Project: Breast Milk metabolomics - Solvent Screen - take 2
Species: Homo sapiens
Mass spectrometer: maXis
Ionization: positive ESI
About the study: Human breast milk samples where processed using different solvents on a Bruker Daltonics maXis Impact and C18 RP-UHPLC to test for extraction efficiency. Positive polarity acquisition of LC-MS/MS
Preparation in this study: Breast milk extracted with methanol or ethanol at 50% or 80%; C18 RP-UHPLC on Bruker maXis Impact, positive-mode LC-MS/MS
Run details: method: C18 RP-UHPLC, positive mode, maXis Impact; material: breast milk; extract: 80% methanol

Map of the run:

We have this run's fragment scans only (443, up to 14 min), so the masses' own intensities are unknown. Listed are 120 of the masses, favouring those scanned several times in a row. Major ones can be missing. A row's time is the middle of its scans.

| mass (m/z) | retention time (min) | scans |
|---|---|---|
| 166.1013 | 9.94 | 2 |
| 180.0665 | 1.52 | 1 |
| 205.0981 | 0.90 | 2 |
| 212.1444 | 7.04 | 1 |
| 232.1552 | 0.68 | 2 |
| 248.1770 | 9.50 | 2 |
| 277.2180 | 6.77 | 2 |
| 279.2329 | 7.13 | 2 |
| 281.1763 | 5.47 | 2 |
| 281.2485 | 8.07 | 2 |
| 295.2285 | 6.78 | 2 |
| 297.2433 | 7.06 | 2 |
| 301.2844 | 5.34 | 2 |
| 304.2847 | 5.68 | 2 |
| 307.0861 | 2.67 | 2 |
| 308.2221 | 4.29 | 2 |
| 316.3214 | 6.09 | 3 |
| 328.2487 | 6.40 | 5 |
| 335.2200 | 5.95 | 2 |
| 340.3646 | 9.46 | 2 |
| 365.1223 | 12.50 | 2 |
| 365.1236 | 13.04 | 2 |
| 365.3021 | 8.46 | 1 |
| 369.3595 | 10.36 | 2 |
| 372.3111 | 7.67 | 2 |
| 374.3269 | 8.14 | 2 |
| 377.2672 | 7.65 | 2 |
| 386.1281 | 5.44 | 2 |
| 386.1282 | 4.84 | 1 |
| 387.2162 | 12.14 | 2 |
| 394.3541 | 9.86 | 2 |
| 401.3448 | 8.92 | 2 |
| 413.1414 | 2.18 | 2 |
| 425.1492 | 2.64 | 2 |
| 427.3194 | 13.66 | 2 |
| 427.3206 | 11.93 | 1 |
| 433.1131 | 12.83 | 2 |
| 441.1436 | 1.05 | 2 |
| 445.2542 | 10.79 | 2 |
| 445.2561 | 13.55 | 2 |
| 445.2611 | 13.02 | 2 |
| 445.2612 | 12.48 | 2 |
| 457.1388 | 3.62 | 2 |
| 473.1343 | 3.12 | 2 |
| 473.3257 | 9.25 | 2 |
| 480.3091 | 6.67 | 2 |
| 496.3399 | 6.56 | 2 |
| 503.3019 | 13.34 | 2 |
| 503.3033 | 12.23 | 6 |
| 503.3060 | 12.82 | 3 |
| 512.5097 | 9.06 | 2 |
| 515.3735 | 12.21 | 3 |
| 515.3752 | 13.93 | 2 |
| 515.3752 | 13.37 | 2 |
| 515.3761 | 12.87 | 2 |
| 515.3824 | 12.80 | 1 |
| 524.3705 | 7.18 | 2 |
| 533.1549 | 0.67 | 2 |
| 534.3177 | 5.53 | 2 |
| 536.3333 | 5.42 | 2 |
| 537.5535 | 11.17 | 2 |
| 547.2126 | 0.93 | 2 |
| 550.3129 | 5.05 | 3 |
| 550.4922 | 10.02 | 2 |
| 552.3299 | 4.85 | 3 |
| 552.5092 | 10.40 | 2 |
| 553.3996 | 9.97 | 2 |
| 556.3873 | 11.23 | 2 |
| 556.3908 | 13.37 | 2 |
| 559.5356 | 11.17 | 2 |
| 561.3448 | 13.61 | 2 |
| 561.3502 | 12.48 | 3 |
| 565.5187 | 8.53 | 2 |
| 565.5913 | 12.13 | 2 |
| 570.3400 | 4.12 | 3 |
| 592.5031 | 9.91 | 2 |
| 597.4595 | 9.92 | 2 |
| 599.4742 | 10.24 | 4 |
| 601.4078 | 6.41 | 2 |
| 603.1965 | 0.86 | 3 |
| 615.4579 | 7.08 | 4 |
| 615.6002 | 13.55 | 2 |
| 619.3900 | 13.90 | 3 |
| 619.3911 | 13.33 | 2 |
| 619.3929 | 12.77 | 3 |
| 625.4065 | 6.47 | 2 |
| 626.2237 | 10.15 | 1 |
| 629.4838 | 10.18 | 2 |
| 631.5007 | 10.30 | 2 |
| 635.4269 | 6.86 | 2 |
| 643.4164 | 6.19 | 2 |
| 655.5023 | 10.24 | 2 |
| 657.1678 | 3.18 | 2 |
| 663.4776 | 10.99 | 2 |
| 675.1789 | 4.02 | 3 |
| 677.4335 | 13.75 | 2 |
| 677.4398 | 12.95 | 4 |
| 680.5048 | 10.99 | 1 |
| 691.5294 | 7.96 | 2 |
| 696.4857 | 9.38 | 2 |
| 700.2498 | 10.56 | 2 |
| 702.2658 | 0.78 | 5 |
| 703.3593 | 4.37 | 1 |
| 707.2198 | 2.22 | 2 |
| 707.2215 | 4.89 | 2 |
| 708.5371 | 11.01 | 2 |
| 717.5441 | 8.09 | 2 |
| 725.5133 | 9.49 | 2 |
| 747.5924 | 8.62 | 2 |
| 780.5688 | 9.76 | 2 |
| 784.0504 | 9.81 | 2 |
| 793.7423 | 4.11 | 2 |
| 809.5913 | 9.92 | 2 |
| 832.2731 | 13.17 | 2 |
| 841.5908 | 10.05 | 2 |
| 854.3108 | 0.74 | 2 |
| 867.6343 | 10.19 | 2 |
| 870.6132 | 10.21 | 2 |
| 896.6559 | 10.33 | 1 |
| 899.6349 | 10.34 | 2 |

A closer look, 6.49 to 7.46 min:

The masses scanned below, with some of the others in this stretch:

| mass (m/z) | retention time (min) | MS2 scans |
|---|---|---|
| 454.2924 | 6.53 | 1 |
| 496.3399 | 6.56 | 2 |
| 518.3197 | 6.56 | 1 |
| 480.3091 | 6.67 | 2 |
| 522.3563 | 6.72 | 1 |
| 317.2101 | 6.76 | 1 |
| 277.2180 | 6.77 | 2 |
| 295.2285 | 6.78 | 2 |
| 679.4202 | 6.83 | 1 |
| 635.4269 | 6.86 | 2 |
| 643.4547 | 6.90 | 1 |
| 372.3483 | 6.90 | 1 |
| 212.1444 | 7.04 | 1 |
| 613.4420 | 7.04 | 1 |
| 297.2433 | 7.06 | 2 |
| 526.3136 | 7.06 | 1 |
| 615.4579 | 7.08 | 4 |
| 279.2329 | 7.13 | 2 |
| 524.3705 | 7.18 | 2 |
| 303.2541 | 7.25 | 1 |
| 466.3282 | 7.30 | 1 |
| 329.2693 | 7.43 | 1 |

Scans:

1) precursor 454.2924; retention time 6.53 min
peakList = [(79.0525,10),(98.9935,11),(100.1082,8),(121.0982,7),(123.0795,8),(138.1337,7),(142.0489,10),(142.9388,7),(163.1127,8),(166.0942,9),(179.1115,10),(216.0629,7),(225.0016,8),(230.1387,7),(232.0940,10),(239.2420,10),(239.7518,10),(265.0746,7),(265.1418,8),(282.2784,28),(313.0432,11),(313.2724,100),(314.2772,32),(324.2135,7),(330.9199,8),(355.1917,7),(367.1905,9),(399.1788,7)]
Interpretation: lysophosphatidylethanolamine; LPE 16:0; C21H44NO7P; [M+H]+. Branching and the place of the chain on the backbone are not determined.
Annotated peaks: 79.0525: C6H7+; 123.0795: C8H11O+; 142.0489: C6H8NO3+; 163.1127: C11H15O+; 230.1387: C11H20NO4+; 282.2784: C18H36NO+; 313.2724: C19H37O3+; 367.1905: C16H32O7P+ loss of C5H13N

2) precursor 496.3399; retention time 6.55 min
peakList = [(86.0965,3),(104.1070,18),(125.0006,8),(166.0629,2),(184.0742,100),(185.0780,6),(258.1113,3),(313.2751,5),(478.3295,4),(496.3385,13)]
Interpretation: Fragments are those of a lysophosphatidylcholine. Mass fits LPC 16:0, C24H50NO7P, as [M+H]+. Branching and the place of the chain on the backbone are not determined.
Annotated peaks: 104.1070: C5H14NO+; 125.0006: C2H6O4P+; 313.2751: C19H37O3+; 496.3385: C24H51NO7P+ (precursor)

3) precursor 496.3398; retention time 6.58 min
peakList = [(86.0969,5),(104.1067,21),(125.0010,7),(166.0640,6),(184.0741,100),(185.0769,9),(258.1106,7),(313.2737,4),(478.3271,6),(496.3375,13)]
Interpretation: [M+H]+ of LPC 16:0, C24H50NO7P (rule-based lipid annotation).
Annotated peaks: 86.0969: C5H12N+; 104.1067: C5H14NO+; 125.0010: C2H6O4P+; 478.3271: C24H49NO6P+ loss of H2O; 496.3375: C24H51NO7P+ (precursor)

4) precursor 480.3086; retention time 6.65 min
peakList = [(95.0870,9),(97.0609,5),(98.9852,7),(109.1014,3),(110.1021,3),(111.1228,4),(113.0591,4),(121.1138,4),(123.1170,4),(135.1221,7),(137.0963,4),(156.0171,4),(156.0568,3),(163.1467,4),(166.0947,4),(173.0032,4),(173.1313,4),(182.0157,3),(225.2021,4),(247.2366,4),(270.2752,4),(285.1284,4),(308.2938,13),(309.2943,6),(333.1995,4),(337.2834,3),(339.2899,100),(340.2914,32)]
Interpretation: Lipid: LPE 18:1 (C23H46NO7P, [M+H]+).
Annotated peaks: 95.0870: C7H11+; 98.9852: H4O4P+; 163.1467: C12H19+; 308.2938: C20H38NO+; 339.2899: C21H39O3+

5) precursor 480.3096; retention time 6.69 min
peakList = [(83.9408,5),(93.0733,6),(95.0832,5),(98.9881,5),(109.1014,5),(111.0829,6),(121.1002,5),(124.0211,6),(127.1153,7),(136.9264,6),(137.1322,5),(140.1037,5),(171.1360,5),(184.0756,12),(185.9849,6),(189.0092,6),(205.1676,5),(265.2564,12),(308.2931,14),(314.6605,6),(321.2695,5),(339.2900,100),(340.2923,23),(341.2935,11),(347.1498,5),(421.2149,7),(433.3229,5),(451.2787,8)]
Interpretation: Composition C23H47NO7P+; not identified further.
Annotated peaks: 109.1014: C8H13+; 121.1002: C9H13+; 137.1322: C10H17+; 171.1360: C10H19O2+; 184.0756: C12H10NO+; 308.2931: C20H38NO+; 339.2900: C21H39O3+; 451.2787: C22H44O7P+ loss of CH3N

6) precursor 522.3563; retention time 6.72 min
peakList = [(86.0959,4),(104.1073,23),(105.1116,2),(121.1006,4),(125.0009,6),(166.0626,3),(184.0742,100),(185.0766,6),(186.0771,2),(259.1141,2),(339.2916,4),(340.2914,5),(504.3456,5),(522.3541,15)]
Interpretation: LPC 18:1, C26H52NO7P, [M+H]+; lysophosphatidylcholine by its class-specific fragments. Double-bond position and branching are not determined.
Annotated peaks: 104.1073: C5H14NO+; 121.1006: C9H13+; 125.0009: C2H6O4P+; 504.3456: C26H51NO6P+ loss of H2O; 522.3541: C26H53NO7P+ (precursor)

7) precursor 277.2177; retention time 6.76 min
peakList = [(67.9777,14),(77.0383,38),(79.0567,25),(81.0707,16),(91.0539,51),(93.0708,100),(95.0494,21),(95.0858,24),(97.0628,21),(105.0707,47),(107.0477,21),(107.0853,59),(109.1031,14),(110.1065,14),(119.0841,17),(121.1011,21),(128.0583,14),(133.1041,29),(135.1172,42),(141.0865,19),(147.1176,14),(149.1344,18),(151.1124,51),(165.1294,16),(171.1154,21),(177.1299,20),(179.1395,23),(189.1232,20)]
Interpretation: Composition C18H29O2+; not identified further.
Annotated peaks: 77.0383: C6H5+; 81.0707: C6H9+; 91.0539: C7H7+; 93.0708: C7H9+; 95.0494: C6H7O+; 95.0858: C7H11+; 105.0707: C8H9+; 107.0477: C7H7O+; 107.0853: C8H11+; 119.0841: C9H11+; 121.1011: C9H13+; 135.1172: C10H15+; 147.1176: C11H15+; 151.1124: C10H15O+

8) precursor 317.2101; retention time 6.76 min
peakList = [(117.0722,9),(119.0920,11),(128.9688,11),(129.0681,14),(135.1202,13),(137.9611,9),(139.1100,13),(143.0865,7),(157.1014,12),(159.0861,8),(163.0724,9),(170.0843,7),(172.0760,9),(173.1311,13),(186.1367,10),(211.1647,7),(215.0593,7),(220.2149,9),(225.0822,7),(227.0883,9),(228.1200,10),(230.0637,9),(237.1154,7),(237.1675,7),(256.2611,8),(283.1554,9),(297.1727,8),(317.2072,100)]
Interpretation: Composition C18H30NaO3+; not identified further. This ion alone may not settle the call.

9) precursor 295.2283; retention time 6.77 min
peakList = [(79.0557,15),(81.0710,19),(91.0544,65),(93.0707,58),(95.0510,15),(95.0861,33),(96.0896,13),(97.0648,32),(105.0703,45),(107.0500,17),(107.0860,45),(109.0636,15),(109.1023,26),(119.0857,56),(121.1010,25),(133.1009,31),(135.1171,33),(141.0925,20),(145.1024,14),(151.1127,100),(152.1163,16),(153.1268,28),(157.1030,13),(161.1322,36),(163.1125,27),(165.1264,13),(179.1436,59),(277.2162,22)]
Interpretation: Ion C18H31O3+, likely [M+H]+ of C18H30O3; structure open.
Annotated peaks: 79.0557: C6H7+; 81.0710: C6H9+; 91.0544: C7H7+; 93.0707: C7H9+; 95.0861: C7H11+; 97.0648: C6H9O+; 105.0703: C8H9+; 107.0500: C7H7O+; 107.0860: C8H11+; 109.0636: C7H9O+; 109.1023: C8H13+; 119.0857: C9H11+; 121.1010: C9H13+; 133.1009: C10H13+; 135.1171: C10H15+; 141.0925: C8H13O2+; 145.1024: C11H13+; 151.1127: C10H15O+; 153.1268: C10H17O+; 161.1322: C12H17+; 163.1125: C11H15O+; 165.1264: C11H17O+; 179.1436: C12H19O+; 277.2162: C18H29O2+ loss of H2O

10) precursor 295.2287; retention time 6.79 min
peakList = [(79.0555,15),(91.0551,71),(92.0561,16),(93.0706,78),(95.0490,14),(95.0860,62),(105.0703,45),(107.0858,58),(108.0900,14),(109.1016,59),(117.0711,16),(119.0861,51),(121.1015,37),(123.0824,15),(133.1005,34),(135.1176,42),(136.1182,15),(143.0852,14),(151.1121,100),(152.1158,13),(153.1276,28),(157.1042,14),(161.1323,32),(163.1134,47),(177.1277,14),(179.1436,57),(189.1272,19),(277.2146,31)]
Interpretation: Ion C18H31O3+, likely [M+H]+ of C18H30O3; structure open.
Annotated peaks: 79.0555: C6H7+; 91.0551: C7H7+; 93.0706: C7H9+; 95.0490: C6H7O+; 95.0860: C7H11+; 105.0703: C8H9+; 107.0858: C8H11+; 109.1016: C8H13+; 117.0711: C9H9+; 119.0861: C9H11+; 121.1015: C9H13+; 133.1005: C10H13+; 135.1176: C10H15+; 143.0852: C11H11+; 151.1121: C10H15O+; 153.1276: C10H17O+; 161.1323: C12H17+; 163.1134: C11H15O+; 177.1277: C12H17O+; 179.1436: C12H19O+; 277.2146: C18H29O2+ loss of H2O

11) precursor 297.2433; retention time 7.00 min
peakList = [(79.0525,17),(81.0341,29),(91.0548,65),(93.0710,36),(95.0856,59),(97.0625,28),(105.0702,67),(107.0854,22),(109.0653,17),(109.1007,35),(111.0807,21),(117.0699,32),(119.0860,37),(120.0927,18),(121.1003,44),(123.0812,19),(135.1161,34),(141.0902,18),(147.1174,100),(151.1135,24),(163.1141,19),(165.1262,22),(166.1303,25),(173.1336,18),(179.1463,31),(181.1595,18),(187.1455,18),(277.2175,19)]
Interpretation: Composition C18H33O3+; not identified further.
Annotated peaks: 79.0525: C6H7+; 81.0341: C5H5O+; 91.0548: C7H7+; 93.0710: C7H9+; 95.0856: C7H11+; 105.0702: C8H9+; 107.0854: C8H11+; 109.0653: C7H9O+; 109.1007: C8H13+; 111.0807: C7H11O+; 117.0699: C9H9+; 119.0860: C9H11+; 121.1003: C9H13+; 123.0812: C8H11O+; 135.1161: C10H15+; 141.0902: C8H13O2+; 147.1174: C11H15+; 165.1262: C11H17O+; 181.1595: C12H21O+

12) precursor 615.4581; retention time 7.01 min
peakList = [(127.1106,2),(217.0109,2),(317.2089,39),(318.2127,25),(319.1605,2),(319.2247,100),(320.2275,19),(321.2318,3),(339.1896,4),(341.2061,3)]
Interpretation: Composition C36H64NaO6+; not identified further.

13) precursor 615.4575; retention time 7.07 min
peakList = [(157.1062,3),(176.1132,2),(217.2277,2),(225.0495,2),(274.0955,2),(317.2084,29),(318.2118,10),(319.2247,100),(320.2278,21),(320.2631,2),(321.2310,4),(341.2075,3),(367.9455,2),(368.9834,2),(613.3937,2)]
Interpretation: Composition C36H64NaO6+; not identified further.

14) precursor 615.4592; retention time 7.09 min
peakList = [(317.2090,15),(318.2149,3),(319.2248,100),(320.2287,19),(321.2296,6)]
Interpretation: Composition C36H64NaO6+; not identified further.

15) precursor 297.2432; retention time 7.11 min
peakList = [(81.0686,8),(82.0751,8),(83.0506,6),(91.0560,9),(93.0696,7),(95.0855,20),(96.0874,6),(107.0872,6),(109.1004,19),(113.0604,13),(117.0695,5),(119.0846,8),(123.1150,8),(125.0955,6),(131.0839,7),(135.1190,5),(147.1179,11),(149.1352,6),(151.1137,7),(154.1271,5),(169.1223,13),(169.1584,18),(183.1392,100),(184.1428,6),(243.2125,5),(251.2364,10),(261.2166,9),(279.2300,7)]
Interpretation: Composition C18H33O3+; not identified further.
Annotated peaks: 81.0686: C6H9+; 83.0506: C5H7O+; 91.0560: C7H7+; 93.0696: C7H9+; 95.0855: C7H11+; 107.0872: C8H11+; 109.1004: C8H13+; 113.0604: C6H9O2+; 117.0695: C9H9+; 119.0846: C9H11+; 123.1150: C9H15+; 125.0955: C8H13O+; 131.0839: C10H11+; 147.1179: C11H15+; 169.1223: C10H17O2+; 169.1584: C11H21O+; 183.1392: C11H19O2+; 243.2125: C18H27+ loss of 3 H2O; 251.2364: C17H31O+ loss of CH2O2; 279.2300: C18H31O2+ loss of H2O

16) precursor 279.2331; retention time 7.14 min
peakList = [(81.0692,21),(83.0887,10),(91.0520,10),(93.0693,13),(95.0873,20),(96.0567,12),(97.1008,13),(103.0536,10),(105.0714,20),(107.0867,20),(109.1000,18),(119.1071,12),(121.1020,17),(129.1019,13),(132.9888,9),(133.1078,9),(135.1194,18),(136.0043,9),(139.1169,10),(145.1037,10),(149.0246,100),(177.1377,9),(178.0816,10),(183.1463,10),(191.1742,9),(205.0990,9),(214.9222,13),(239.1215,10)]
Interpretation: By mass alone: 121.1020 C9H13+, 119.1071 C6H15O2+, 107.0867 C8H11+, 97.1008 C7H13+, 95.0873 C7H11+.

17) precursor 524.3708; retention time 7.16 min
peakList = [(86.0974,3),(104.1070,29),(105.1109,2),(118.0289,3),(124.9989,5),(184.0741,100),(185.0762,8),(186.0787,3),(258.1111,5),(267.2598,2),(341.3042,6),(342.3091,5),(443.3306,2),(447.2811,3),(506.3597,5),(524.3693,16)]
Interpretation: Level 3: LPC 18:0 | C26H54NO7P | [M+H]+. Branching and the place of the chain on the backbone are not determined.
Annotated peaks: 104.1070: C5H14NO+; 124.9989: C2H6O4P+; 341.3042: C21H41O3+; 506.3597: C26H53NO6P+ loss of H2O; 524.3693: C26H55NO7P+ (precursor)

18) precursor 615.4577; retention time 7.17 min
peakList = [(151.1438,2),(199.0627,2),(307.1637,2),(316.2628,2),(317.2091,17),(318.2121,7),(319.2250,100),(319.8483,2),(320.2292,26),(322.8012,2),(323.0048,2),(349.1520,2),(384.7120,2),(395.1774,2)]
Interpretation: Composition C36H64NaO6+; not identified further.

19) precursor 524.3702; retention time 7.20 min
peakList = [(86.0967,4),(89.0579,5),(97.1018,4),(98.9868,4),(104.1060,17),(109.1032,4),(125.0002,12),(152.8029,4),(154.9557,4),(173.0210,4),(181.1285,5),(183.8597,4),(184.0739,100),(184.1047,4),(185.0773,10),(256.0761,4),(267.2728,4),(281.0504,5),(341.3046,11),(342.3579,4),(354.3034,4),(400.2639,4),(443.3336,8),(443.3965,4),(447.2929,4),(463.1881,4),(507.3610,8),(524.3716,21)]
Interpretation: Level 3: LPC 18:0 | C26H54NO7P | [M+H]+.
Annotated peaks: 86.0967: C5H12N+; 104.1060: C5H14NO+; 125.0002: C2H6O4P+; 173.0210: C3H10O6P+; 341.3046: C21H41O3+; 524.3716: C26H55NO7P+ (precursor)

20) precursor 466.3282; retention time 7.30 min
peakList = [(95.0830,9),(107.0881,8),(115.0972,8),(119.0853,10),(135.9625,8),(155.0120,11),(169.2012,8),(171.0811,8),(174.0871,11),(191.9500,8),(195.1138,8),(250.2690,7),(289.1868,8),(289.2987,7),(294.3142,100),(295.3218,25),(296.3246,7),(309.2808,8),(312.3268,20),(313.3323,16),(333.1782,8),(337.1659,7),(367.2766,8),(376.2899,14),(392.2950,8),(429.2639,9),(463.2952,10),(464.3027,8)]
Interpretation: A weak lead: LPE O-18:1, C23H48NO6P, [M+H]+.
Annotated peaks: 119.0853: C9H11+; 171.0811: C12H11O+; 195.1138: C8H20O3P+; 294.3142: C20H40N+; 309.2808: C20H37O2+; 312.3268: C20H42NO+; 392.2950: C20H43NO4P+ loss of C3H6O2

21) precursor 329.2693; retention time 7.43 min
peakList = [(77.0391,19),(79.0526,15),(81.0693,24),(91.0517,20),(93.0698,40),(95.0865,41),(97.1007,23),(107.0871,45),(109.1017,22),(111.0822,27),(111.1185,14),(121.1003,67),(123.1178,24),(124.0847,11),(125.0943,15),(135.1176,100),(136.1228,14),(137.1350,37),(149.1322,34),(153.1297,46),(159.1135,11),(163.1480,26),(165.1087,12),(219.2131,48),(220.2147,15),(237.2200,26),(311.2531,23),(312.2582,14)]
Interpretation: Ion C19H37O4+, likely [M+H]+ of C19H36O4; structure open.
Annotated peaks: 77.0391: C6H5+; 79.0526: C6H7+; 81.0693: C6H9+; 93.0698: C7H9+; 95.0865: C7H11+; 97.1007: C7H13+; 107.0871: C8H11+; 109.1017: C8H13+; 111.0822: C7H11O+; 111.1185: C8H15+; 121.1003: C9H13+; 123.1178: C9H15+; 125.0943: C8H13O+; 135.1176: C10H15+; 149.1322: C11H17+; 163.1480: C12H19+; 237.2200: C16H29O+ loss of C3H8O3

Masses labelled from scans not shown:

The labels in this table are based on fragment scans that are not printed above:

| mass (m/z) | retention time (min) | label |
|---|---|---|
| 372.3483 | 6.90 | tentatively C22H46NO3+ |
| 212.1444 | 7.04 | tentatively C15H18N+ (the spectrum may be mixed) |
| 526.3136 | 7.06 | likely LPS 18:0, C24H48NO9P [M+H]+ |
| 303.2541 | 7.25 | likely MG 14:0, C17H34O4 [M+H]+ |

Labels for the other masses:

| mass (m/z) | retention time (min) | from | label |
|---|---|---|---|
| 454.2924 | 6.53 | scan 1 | LPE 16:0, C21H44NO7P [M+H]+ |
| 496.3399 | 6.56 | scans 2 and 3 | LPC 16:0, C24H50NO7P [M+H]+ |
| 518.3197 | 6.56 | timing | probably [M+Na]+ of the molecule that gives 496.3399 (LPC 16:0) |
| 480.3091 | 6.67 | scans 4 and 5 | LPE 18:1, C23H46NO7P [M+H]+ |
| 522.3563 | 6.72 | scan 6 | LPC 18:1, C26H52NO7P [M+H]+ |
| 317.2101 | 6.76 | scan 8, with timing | probably [M+Na]+ of the molecule that gives 295.2285 (C18H30O3) |
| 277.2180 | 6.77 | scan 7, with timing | probably [M+H-H2O]+ of the molecule that gives 295.2285 (C18H30O3) |
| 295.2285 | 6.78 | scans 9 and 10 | probably C18H30O3 [M+H]+ |
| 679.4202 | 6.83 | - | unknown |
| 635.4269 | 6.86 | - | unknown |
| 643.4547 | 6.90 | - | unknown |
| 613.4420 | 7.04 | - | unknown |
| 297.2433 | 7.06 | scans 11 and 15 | C18H33O3+ |
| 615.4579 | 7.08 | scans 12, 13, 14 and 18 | C36H64NaO6+ |
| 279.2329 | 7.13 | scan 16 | unknown |
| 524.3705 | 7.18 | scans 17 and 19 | LPC 18:0, C26H54NO7P [M+H]+ |
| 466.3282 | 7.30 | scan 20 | tentatively LPE O-18:1, C23H48NO6P [M+H]+ |
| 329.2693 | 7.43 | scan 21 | probably C19H36O4 [M+H]+ |

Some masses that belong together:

- At 6.56 min, 2 masses probably come from one molecule, LPC 16:0 (C24H50NO7P): 496.3399 [M+H]+ and 518.3197 [M+Na]+.
- At 6.78 min, 3 masses probably come from one molecule, C18H30O3: 295.2285 [M+H]+, 317.2101 [M+Na]+ and 277.2180 [M+H-H2O]+.